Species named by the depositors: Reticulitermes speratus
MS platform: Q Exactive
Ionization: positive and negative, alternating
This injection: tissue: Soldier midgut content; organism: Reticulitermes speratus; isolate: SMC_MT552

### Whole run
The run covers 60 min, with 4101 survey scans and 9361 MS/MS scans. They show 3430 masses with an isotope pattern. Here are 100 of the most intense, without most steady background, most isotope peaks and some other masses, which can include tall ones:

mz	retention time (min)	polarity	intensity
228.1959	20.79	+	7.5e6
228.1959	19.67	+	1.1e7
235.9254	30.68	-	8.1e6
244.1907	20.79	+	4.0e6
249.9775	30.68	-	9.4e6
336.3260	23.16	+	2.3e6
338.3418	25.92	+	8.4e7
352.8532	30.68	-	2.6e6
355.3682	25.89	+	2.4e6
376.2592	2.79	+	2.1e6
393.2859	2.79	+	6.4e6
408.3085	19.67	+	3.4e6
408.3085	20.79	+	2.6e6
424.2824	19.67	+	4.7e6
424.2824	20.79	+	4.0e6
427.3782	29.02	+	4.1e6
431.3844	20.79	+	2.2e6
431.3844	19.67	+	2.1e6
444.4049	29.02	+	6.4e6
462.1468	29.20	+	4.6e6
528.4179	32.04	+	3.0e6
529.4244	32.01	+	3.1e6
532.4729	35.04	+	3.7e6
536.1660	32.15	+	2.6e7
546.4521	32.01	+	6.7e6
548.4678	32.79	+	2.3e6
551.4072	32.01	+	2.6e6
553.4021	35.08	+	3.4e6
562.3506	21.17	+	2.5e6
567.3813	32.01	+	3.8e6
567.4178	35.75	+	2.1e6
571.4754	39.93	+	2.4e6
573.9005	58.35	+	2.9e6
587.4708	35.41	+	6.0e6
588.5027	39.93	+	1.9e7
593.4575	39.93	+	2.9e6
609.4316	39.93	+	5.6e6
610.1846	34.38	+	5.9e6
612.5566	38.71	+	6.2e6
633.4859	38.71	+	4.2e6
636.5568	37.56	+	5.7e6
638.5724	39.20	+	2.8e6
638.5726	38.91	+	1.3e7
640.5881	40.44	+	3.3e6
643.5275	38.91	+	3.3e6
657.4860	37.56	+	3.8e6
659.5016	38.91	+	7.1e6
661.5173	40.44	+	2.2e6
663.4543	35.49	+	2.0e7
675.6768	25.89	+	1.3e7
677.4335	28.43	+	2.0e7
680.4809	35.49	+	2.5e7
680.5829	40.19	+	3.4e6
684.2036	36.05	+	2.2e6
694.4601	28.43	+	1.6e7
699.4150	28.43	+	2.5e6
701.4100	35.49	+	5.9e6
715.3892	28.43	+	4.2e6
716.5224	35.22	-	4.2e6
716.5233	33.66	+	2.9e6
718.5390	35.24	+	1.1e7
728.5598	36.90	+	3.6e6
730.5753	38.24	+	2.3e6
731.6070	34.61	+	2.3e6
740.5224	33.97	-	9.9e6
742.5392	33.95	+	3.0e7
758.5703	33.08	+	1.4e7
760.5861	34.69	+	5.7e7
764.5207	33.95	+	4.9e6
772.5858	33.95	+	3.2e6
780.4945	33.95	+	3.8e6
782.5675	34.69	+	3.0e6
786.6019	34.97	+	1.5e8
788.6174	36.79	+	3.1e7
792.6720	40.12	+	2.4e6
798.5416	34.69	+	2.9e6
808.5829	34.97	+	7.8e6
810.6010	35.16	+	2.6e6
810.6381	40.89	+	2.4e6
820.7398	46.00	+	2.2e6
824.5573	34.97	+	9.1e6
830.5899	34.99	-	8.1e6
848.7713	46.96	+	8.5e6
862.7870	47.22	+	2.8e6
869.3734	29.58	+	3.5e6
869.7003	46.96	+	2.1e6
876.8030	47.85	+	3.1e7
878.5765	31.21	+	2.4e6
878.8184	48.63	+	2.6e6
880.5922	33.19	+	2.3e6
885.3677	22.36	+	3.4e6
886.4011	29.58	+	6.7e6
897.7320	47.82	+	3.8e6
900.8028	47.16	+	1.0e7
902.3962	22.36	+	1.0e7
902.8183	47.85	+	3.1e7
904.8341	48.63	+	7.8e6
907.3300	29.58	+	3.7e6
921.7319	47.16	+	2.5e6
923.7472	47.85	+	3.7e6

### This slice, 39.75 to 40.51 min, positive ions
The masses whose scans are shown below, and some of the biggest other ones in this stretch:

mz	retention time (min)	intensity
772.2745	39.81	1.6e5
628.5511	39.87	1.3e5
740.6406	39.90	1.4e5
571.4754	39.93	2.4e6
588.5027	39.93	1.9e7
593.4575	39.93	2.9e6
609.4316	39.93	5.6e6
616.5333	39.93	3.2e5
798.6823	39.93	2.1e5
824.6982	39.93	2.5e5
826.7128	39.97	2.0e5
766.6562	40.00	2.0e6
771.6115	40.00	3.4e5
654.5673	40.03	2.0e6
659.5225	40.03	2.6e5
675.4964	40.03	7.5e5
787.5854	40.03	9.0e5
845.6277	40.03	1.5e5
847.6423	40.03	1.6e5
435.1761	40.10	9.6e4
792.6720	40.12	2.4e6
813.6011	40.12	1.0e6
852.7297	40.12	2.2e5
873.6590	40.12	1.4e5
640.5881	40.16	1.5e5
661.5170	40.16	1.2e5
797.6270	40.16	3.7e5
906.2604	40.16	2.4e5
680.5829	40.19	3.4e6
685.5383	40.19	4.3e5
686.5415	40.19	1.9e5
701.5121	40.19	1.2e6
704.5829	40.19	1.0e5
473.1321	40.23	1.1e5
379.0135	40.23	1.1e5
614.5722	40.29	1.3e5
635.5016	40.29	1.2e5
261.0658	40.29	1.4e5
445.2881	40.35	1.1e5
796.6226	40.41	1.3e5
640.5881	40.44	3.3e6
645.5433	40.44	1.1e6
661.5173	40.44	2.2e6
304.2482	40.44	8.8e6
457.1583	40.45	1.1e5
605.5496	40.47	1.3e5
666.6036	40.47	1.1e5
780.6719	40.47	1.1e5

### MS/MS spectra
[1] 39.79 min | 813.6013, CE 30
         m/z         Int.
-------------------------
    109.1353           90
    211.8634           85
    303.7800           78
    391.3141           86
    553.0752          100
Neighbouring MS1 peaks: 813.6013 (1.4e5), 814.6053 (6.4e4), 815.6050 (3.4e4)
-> Ion formula probably C48H86KO7+. Another ion of the same compound would help confirm this. Some main peaks are unassigned, so the spectrum may be mixed.

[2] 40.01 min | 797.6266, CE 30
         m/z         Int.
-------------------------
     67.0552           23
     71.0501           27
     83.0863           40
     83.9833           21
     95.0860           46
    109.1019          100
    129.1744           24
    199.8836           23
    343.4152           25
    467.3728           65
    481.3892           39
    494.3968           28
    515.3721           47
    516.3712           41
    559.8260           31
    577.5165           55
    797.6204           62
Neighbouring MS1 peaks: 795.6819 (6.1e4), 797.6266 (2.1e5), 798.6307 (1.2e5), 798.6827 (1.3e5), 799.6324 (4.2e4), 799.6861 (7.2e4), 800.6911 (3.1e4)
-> This mass peaks at the same time as that of scan 1, and the two masses fit one molecule, C48H86O7, as [M+K]+ there and [M+Na]+ here. Without that clue: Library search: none. Formula: undetermined.

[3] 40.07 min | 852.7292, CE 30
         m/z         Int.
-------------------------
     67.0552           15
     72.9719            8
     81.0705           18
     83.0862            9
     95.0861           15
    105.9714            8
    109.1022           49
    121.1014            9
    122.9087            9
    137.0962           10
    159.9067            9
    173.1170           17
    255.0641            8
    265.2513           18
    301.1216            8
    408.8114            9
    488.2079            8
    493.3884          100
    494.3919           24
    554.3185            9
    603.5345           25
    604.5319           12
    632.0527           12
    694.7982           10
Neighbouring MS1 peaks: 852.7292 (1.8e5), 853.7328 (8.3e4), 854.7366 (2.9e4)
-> Ion formula probably C51H98NO8+.

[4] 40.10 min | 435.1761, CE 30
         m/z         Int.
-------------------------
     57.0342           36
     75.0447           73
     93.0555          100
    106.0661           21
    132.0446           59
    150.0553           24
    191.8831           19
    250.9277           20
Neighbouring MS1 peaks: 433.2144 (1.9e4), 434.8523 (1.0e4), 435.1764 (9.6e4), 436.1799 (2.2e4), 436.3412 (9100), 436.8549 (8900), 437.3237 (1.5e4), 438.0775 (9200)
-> Ion formula probably C21H27N2O8+. (p = 0.63).
Candidates for C21H26N2O8 [M+H]+, with the chance of each:
O=C(Nc1ccc(Cc2ccc(NC(=O)OCC(O)CO)cc2)cc1)OCC(O)CO (in silico): 18%
something else: 82%
Annotated peaks:
m/z 57.0342 C3H5O+
m/z 75.0447 C3H7O2+
m/z 93.0555 C3H9O3+
m/z 106.0661 C7H8N+
m/z 132.0446 C8H6NO+
m/z 150.0553 C8H8NO2+

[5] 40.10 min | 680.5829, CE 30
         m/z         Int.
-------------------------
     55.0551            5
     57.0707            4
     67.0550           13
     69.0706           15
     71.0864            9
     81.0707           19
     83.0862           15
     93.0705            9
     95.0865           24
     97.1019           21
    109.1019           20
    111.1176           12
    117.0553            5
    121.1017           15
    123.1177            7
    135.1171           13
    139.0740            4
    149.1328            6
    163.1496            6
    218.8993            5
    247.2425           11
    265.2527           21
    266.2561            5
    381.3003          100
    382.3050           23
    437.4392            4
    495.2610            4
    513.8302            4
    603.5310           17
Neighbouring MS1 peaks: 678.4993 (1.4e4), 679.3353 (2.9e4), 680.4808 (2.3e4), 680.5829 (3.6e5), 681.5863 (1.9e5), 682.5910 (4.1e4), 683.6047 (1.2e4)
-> C41H78NO6+; most likely C41H74O6 as [M+NH4]+. No structure assigned. (p = 0.96).
Annotated peaks:
m/z 55.0551 C4H7+
m/z 57.0707 C4H9+
m/z 67.0550 C5H7+
m/z 69.0706 C5H9+
m/z 71.0864 C5H11+
m/z 81.0707 C6H9+
m/z 83.0862 C6H11+
m/z 93.0705 C7H9+
m/z 95.0865 C7H11+
m/z 97.1019 C7H13+
m/z 109.1019 C8H13+
m/z 111.1176 C8H15+
m/z 117.0553 C5H9O3+
m/z 121.1017 C9H13+
m/z 123.1177 C9H15+
m/z 135.1171 C10H15+
m/z 149.1328 C11H17+
m/z 163.1496 C12H19+
m/z 247.2425 C18H31+
m/z 265.2527 C18H33O+
m/z 381.3003 C23H41O4+

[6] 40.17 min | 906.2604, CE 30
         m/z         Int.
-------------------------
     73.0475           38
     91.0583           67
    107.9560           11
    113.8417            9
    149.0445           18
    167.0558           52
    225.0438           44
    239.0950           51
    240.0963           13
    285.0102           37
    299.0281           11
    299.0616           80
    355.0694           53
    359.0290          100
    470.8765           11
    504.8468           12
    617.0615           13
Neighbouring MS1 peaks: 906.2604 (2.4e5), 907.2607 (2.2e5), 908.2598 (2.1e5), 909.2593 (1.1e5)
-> Likely siloxane background ion. (p = 0.95)

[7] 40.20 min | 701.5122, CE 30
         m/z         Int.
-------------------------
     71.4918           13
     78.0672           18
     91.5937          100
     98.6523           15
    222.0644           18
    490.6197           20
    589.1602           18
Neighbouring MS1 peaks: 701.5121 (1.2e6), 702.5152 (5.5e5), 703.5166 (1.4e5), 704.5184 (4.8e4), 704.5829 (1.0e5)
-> Comes out with scan 5, and the two masses fit one molecule, C41H74O6, as [M+NH4]+ there and [M+K]+ here. The ion is then C41H74KO6+.

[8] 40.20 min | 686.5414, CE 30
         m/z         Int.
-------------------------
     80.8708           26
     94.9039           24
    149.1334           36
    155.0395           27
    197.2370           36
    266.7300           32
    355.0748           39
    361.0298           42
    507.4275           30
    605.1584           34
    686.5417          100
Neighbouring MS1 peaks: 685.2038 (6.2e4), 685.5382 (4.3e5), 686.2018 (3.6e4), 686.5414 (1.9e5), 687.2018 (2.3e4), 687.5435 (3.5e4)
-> The ion is C41H74NaO6+. What was isolated is the M+1 isotope of that ion.

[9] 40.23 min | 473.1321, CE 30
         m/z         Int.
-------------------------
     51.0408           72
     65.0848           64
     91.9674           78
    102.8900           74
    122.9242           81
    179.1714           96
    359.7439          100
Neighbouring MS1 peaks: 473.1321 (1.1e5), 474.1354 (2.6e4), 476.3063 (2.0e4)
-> The ion is C21H26KN2O8+. Another ion of the same compound would help confirm this. Some main peaks are unassigned, so the spectrum may be mixed.

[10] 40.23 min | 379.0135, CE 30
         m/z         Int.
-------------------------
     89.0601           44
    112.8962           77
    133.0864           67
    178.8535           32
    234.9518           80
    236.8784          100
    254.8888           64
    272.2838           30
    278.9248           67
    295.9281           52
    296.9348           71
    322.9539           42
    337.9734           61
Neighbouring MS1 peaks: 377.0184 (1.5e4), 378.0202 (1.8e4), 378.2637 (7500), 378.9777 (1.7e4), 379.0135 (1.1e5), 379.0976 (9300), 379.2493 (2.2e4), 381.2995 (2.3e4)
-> Likely inorganic or metal-containing ion. (p = 0.80)

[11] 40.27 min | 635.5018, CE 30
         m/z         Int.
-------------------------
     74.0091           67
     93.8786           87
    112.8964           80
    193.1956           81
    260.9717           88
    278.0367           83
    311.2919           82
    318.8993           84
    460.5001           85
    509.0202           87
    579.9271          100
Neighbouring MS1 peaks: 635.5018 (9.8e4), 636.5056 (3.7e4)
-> The ion is C37H72KO5+. Another ion of the same compound would help confirm this. Some main peaks are unassigned, so the spectrum may be mixed.

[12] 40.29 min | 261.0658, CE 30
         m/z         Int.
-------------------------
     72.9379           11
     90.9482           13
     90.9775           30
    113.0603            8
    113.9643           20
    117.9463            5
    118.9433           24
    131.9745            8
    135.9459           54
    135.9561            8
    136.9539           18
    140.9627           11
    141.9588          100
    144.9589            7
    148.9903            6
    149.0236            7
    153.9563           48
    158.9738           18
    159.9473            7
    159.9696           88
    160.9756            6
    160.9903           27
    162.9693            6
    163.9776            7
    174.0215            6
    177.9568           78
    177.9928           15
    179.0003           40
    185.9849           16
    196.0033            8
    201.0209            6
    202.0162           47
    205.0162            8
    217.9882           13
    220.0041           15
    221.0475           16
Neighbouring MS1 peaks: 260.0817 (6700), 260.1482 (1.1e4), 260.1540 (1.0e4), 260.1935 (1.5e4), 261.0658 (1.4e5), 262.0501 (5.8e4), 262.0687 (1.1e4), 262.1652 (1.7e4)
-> Probably not a sample metabolite as such: iron adduct ion, FeC9H19NO4+. (p = 0.83)

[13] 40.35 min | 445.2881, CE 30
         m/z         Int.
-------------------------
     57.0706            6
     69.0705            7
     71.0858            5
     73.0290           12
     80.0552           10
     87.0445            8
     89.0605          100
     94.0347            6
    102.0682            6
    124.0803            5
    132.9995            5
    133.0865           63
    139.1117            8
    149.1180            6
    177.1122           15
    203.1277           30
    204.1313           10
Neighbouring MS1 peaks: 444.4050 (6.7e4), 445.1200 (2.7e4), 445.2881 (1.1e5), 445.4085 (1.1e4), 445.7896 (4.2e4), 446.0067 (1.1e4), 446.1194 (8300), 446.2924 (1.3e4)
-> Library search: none. Formula: undetermined.

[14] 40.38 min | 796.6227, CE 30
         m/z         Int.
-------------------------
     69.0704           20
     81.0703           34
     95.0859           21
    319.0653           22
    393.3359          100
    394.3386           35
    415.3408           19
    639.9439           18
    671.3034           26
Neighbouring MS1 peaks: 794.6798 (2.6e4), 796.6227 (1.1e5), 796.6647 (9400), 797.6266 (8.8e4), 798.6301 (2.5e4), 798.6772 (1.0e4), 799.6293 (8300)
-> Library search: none. Formula: undetermined.

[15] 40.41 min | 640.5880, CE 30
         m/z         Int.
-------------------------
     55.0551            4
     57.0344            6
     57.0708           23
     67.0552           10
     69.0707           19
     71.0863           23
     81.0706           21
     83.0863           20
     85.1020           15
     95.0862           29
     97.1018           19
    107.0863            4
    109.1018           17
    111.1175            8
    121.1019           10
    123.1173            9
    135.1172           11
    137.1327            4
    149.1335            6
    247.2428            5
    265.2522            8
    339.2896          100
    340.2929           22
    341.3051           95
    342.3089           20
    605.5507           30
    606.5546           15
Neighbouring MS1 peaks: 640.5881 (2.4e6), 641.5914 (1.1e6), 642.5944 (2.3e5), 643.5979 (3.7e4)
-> Fragments are those of a diacylglycerol. Mass fits DG 18:0_18:1, C39H74O5, as [M+NH4]+.
Annotated peaks:
m/z 55.0551 C4H7+
m/z 57.0344 C3H5O+
m/z 57.0708 C4H9+
m/z 67.0552 C5H7+
m/z 69.0707 C5H9+
m/z 71.0863 C5H11+
m/z 81.0706 C6H9+
m/z 83.0863 C6H11+
m/z 85.1020 C6H13+
m/z 95.0862 C7H11+
m/z 97.1018 C7H13+
m/z 107.0863 C8H11+
m/z 109.1018 C8H13+
m/z 111.1175 C8H15+
m/z 121.1019 C9H13+
m/z 123.1173 C9H15+
m/z 135.1172 C10H15+
m/z 137.1327 C10H17+
m/z 149.1335 C11H17+
m/z 247.2428 C18H31+
m/z 339.2896 C21H39O3+
m/z 341.3051 C21H41O3+
m/z 605.5507 C39H73O4+ (H2O + NH3 lost)

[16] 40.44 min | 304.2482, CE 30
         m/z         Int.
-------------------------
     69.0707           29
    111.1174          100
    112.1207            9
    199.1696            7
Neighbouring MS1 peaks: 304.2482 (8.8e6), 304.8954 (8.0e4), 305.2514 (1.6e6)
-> Likely 2,2,4-Trimethyl-1,3-pentadienol diisobutyrate, CC(C)C(=O)OCC(C)(C)C(OC(=O)C(C)C)C(C)C (C16H30O4, [M+NH4]+). (p = 0.87). Likely class: Carboxylic acids and derivatives.
Candidates for C16H30O4 [M+NH4]+, with the chance of each:
2,2,4-Trimethyl-1,3-pentadienol diisobutyrate, CC(C)C(=O)OCC(C)(C)C(OC(=O)C(C)C)C(C)C: 87%
(3-butanoyloxy-2,2,4-trimethylpentyl) butanoate, CCCC(=O)OCC(C)(C)C(OC(=O)CCC)C(C)C: 4%
something else: 9%
Annotated peaks:
m/z 69.0707 C5H9+
m/z 111.1174 C8H15+ (C8H19NO4 lost)
m/z 199.1696 C12H23O2+ (C4H11NO2 lost)

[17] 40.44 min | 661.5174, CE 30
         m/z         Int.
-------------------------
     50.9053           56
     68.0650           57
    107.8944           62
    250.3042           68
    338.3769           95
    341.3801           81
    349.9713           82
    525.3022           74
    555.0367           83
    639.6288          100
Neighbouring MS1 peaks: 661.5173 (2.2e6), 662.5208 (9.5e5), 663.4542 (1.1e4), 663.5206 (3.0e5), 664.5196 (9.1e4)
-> Appears at about the same time as scan 15, and together they fit one molecule, C39H74O5, as [M+NH4]+ there and [M+K]+ here. That would make the ion C39H74KO5+.

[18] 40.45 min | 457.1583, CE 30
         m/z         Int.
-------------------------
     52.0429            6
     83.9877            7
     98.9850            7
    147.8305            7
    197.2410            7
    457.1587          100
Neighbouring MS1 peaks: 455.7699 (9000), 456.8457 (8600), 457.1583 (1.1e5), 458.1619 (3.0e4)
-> The ion is C21H26N2NaO8+. Another ion of the same compound would help confirm this.

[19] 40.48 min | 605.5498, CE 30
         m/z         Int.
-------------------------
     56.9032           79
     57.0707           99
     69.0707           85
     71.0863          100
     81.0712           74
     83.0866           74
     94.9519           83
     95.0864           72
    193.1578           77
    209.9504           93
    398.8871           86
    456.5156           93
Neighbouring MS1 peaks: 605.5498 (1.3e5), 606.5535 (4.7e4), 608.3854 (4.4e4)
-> Elutes with scan 15, and together they fit one molecule, C39H74O5, as [M+NH4]+ there and [M+H-H2O]+ here. The ion is then C39H73O4+.

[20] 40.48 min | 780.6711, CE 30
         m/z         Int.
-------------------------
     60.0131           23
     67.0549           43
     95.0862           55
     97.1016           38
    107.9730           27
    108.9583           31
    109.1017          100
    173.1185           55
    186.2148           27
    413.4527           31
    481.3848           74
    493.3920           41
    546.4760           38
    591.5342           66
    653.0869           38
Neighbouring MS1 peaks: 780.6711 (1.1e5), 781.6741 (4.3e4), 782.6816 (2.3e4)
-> The ion is C47H90NO7+.

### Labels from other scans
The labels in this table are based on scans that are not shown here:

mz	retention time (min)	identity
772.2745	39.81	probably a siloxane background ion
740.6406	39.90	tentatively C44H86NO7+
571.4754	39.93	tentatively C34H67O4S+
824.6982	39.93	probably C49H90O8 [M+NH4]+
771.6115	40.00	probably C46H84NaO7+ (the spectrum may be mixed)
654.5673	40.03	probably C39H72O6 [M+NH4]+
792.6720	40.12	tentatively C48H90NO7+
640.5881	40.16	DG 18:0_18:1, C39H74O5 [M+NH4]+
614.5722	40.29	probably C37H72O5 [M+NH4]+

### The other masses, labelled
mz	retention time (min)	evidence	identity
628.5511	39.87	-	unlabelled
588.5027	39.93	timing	probably [M+NH4]+ of the molecule that gives 571.4754 (tentatively C34H66O4S)
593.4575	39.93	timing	probably [M+Na]+ of the molecule that gives 571.4754 (tentatively C34H66O4S)
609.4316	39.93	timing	probably [M+K]+ of the molecule that gives 571.4754 (tentatively C34H66O4S)
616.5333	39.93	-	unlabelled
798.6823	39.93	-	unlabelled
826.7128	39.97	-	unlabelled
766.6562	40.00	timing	probably [M+NH4]+ of the molecule that gives 771.6115 (C46H84O7)
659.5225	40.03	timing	probably [M+Na]+ of the molecule that gives 654.5673 (C39H72O6)
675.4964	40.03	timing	probably [M+K]+ of the molecule that gives 654.5673 (C39H72O6)
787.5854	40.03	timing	probably [M+K]+ of the molecule that gives 771.6115 (C46H84O7)
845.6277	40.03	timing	probably [M+K]+ of the molecule that gives 824.6982 (C49H90O8)
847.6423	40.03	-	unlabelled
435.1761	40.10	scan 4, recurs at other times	tentatively C21H27N2O8+ (perhaps background, or a peak's tail)
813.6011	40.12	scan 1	tentatively C48H86KO7+ (the spectrum may be mixed)
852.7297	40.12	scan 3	tentatively C51H98NO8+
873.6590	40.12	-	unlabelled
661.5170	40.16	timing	probably [M+K]+ of the molecule that gives 640.5881 (DG 18:0_18:1)
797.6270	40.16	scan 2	unlabelled
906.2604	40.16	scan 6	probably a siloxane background ion
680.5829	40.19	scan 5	probably C41H74O6 [M+NH4]+
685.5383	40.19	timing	probably [M+Na]+ of the molecule that gives 680.5829 (C41H74O6)
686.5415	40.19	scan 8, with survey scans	probably an isotope peak of 685.5383
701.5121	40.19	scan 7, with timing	probably [M+K]+ of the molecule that gives 680.5829 (C41H74O6)
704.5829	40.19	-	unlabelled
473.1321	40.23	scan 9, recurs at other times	probably C21H26KN2O8+ (the spectrum may be mixed) (perhaps background, or a peak's tail)
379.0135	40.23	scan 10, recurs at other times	probably an inorganic or metal-containing ion (perhaps background, or a peak's tail)
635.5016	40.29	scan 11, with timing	probably [M+K]+ of the molecule that gives 614.5722 (C37H72O5)
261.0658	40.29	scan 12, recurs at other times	probably an iron adduct ion (perhaps background, or a peak's tail)
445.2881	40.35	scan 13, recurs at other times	unlabelled (perhaps background, or a peak's tail)
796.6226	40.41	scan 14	unlabelled
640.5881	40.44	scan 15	DG 18:0_18:1, C39H74O5 [M+NH4]+
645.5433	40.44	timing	probably [M+Na]+ of the molecule that gives 640.5881 (DG 18:0_18:1)
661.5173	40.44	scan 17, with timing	probably [M+K]+ of the molecule that gives 640.5881 (DG 18:0_18:1)
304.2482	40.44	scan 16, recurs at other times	likely 2,2,4-Trimethyl-1,3-pentadienol diisobutyrate, C16H30O4 [M+NH4]+, usually a lab contaminant (perhaps background, or a peak's tail)
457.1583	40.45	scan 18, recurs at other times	probably C21H26N2NaO8+ (perhaps background, or a peak's tail)
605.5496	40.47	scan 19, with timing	probably [M+H-H2O]+ of the molecule that gives 640.5881 (DG 18:0_18:1)
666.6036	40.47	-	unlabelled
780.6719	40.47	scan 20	probably C47H90NO7+

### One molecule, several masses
- At 39.93 min, 2 masses probably come from one molecule, C49H90O8: 824.6982 [M+NH4]+ and 845.6277 [M+K]+.
- At 39.93 min, 4 masses probably come from one molecule, C34H66O4S: 571.4754 [M+H]+, 593.4575 [M+Na]+, 588.5027 [M+NH4]+ and 609.4316 [M+K]+.
- At 40.00 min, 3 masses probably come from one molecule, C46H84O7: 771.6115 [M+Na]+, 766.6562 [M+NH4]+ and 787.5854 [M+K]+.
- At 40.03 min, 3 masses probably come from one molecule, C39H72O6: 654.5673 [M+NH4]+, 659.5225 [M+Na]+ and 675.4964 [M+K]+.
- At 40.16 min, 2 masses probably come from one molecule, DG 18:0_18:1 (C39H74O5): 640.5881 [M+NH4]+ and 661.5170 [M+K]+.
- At 40.19 min, 3 masses probably come from one molecule, C41H74O6: 680.5829 [M+NH4]+, 685.5383 [M+Na]+ and 701.5121 [M+K]+.
- At 40.29 min, 2 masses probably come from one molecule, C37H72O5: 614.5722 [M+NH4]+ and 635.5016 [M+K]+.
- At 40.44 min, 4 masses probably come from one molecule, DG 18:0_18:1 (C39H74O5): 640.5881 [M+NH4]+, 645.5433 [M+Na]+, 661.5173 [M+K]+ and 605.5496 [M+H-H2O]+.